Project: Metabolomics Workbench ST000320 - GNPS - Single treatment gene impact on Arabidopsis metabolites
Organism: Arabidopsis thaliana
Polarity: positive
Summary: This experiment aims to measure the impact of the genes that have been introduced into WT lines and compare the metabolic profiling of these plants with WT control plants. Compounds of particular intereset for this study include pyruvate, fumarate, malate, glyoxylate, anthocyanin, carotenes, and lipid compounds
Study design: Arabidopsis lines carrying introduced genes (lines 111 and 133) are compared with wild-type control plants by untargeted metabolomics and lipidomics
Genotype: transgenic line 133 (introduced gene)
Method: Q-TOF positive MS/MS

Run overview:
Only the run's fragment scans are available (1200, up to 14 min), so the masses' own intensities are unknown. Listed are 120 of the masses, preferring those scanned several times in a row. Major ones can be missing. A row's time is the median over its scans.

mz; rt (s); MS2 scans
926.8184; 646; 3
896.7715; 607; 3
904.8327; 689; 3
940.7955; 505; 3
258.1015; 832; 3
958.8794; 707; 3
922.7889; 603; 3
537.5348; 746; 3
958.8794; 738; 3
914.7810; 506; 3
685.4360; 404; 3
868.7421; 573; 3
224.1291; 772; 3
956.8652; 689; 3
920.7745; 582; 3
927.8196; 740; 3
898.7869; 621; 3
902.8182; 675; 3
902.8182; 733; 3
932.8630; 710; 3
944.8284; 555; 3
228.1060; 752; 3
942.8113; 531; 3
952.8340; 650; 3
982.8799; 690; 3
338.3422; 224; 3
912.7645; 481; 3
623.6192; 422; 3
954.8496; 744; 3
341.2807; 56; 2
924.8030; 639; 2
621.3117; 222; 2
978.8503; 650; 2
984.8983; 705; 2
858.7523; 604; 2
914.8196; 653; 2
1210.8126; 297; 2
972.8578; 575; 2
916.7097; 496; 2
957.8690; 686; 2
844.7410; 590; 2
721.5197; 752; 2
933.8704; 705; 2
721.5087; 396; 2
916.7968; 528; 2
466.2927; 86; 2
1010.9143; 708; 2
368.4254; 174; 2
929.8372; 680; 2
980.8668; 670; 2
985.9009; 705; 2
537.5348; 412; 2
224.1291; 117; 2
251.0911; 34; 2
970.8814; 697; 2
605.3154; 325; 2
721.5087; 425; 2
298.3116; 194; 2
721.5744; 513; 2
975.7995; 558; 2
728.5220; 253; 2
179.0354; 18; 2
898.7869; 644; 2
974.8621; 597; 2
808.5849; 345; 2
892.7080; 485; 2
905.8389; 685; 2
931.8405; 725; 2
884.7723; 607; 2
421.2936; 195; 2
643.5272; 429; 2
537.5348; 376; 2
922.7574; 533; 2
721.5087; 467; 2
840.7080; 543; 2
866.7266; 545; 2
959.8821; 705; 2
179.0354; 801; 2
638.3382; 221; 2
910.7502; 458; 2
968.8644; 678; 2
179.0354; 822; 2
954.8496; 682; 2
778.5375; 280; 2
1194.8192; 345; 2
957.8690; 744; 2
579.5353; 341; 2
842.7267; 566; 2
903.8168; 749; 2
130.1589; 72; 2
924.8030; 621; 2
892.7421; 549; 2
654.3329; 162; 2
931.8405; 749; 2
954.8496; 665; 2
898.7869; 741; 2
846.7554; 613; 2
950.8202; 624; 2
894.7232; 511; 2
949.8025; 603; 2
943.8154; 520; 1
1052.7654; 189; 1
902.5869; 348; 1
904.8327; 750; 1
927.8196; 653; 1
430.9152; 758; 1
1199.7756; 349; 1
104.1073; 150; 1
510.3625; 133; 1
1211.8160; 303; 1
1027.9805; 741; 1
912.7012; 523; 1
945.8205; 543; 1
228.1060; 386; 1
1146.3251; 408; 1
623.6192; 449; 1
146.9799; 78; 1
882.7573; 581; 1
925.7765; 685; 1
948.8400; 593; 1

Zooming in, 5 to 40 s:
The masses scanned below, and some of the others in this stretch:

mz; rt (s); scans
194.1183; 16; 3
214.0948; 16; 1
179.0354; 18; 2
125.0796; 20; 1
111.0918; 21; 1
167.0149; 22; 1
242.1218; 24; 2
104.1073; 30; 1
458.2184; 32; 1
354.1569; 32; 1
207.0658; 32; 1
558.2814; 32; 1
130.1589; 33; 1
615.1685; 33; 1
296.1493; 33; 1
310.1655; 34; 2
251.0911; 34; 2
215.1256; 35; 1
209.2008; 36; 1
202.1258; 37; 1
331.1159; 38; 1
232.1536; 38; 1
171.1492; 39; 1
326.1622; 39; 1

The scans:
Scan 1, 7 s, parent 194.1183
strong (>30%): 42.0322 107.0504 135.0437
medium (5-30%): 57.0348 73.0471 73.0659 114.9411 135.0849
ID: Tentative composition C11H16NO2+.

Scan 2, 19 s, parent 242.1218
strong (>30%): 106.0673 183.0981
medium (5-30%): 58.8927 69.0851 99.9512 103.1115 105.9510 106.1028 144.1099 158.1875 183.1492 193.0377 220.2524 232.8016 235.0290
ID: Ion formula C12H20NO2S+; adduct and structure open. This scan alone may not settle the call. Some main peaks are unassigned, so the spectrum may be mixed.

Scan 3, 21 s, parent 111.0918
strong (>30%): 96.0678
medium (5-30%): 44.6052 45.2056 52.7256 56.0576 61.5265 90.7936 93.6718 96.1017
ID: Ion formula C6H11N2+; adduct and structure open.

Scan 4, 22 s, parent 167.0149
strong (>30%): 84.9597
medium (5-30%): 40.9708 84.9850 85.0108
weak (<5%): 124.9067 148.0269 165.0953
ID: Reads as inorganic or metal-containing ion.

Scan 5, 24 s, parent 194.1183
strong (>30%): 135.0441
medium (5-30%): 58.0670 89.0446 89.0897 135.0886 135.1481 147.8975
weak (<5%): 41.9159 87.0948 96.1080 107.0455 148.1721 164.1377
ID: Ion formula C11H16NO2+; adduct and structure open.

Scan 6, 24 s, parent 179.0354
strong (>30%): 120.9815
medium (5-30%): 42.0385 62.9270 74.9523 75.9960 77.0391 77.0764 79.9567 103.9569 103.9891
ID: Reads as inorganic or metal-containing ion.

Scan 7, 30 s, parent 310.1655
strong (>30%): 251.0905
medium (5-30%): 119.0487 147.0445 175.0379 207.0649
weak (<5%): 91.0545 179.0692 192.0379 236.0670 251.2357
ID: The precursor loses C3H9N (trimethylamine) to 251.0905. Diagnostic: 147.0445 coumaroyl acylium. [M]+ of Sinapine (C16H24NO5); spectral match. COc1cc(C=CC(=O)OCC[N+](C)(C)C)cc(OC)c1O

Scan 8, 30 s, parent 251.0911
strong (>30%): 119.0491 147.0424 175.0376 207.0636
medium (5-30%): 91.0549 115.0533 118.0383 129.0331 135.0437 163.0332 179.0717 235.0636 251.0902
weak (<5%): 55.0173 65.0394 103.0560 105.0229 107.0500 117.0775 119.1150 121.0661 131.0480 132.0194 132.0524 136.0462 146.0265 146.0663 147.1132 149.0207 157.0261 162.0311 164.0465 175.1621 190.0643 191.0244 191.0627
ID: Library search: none. No formula scored well. Precursor loses C5H8O4 to 119.0491. Low-mass fragments fit 115.0533 C9H7+.

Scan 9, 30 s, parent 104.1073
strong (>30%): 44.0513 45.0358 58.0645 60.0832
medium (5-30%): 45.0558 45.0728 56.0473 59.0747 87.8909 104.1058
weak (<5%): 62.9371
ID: [M]+, C5H14NO, C[N+](C)(C)CCO, Choline [level 2]

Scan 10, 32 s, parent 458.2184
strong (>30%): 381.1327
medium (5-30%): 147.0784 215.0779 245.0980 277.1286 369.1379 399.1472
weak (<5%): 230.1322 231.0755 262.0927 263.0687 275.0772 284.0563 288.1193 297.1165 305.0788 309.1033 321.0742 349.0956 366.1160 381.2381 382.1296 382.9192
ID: Assigned product ions: 381.1327 C22H21O6+, 277.1286 C12H21O7+. Tentative composition C25H32NO7+.

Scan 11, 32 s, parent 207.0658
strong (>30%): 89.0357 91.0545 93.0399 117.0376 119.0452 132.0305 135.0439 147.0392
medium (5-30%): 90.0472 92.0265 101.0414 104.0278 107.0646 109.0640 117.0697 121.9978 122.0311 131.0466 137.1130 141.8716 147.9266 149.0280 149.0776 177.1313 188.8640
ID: Assigned product ions: 135.0439 C8H7O2+, 117.0697 C9H9+, 109.0640 C7H9O+, 91.0545 C7H7+. Ion formula C11H11O4+; adduct and structure open. Some main peaks are unassigned, so the spectrum may be mixed.

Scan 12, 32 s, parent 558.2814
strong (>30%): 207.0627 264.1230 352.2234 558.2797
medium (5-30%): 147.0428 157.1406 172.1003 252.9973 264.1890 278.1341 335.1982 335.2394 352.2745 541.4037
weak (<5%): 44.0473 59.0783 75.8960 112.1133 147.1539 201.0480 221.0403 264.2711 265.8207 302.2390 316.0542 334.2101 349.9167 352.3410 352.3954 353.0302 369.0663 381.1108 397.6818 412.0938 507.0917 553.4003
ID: Fragments: 352.2745 C23H34N3+, 352.2234 C18H30N3O4+, 278.1341 C10H20N3O6+, 264.1230 C14H18NO4+, 221.0403 C6H9N2O7+, 147.0428 C9H7O2+. Likely formula C29H39N3O8 ([M+H]+, ion C29H40N3O8+).
Chance of each structure for C29H39N3O8 [M+H]+: N(1),N(8)-bis(sinapoyl)-spermidine, COc1cc(C=CC(=O)NCCCCNCCCNC(=O)C=Cc2cc(OC)c(O)c(OC)c2)cc(OC)c1O 0.39; COc1cc(C=CC(=O)NCCCN(CCCCN)C(=O)C=Cc2cc(OC)c(O)c(OC)c2)cc(OC)c1O 0.16; COc1cc(C=CC(=O)N(CCCNCCCCN)C(=O)C=Cc2cc(OC)c(O)c(OC)c2)cc(OC)c1O 0.05; not listed 0.40

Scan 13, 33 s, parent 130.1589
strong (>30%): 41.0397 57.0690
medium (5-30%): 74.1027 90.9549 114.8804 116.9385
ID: Tentative composition C8H20N+.

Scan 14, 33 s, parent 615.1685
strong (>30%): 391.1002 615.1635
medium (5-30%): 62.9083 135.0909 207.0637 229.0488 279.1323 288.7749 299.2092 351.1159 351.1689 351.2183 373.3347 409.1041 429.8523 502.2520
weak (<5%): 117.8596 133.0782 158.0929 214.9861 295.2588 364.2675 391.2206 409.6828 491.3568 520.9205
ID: Tentatively Disinapoyl Hexoside, COc1cc(C=CC(=O)OC2OC(CO)C(O)C(O)C2OC(=O)C=Cc2cc(OC)c(O)c(OC)c2)cc(OC)c1O or a related isomer (C28H32O14, [M+Na]+).

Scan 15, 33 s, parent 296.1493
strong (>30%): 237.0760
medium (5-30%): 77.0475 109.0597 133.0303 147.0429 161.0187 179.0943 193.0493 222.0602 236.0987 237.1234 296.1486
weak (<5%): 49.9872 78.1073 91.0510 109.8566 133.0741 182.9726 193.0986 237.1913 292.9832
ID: Fragment formulas: 237.0760 C12H13O5+, 193.0493 C10H9O4+, 147.0429 C9H7O2+. Ion formula C15H22NO5+; adduct and structure open.

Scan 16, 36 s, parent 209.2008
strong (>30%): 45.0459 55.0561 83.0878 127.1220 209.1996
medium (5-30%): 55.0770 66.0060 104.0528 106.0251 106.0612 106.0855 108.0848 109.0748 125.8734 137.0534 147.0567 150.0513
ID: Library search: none. No formula scored well. Low-mass fragments fit 127.1220 C7H15N2+.

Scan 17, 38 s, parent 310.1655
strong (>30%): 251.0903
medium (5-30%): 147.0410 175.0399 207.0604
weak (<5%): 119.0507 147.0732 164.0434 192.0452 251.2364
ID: Sinapine, C16H24NO5, [M]+, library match (level 2). SMILES COc1cc(C=CC(=O)OCC[N+](C)(C)C)cc(OC)c1O A positional isomer or stereoisomer could give the same spectrum.

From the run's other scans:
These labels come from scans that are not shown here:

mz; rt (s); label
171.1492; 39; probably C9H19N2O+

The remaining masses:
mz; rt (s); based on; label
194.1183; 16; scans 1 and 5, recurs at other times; tentatively C11H16NO2+ (perhaps background, or a peak's tail)
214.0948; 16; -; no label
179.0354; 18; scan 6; probably an inorganic or metal-containing ion
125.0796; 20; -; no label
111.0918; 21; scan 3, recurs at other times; C6H11N2+ (perhaps background, or a peak's tail)
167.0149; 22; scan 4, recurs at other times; probably an inorganic or metal-containing ion (perhaps background, or a peak's tail)
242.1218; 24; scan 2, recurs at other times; probably C12H20NO2S+ (the spectrum may be mixed) (perhaps background, or a peak's tail)
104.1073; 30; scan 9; putatively Choline, C5H14NO [M]+
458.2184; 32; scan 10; tentatively C25H32NO7+
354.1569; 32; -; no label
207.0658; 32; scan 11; probably C11H11O4+ (the spectrum may be mixed)
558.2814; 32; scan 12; probably C29H39N3O8 [M+H]+
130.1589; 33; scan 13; tentatively C8H20N+
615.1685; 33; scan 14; tentatively Disinapoyl Hexoside or an isomer, C28H32O14 [M+Na]+
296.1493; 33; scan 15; C15H22NO5+
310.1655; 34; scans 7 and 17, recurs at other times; putatively Sinapine, C16H24NO5 [M]+ (perhaps background, or a peak's tail)
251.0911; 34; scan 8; no label
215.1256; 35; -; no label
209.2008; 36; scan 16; no label
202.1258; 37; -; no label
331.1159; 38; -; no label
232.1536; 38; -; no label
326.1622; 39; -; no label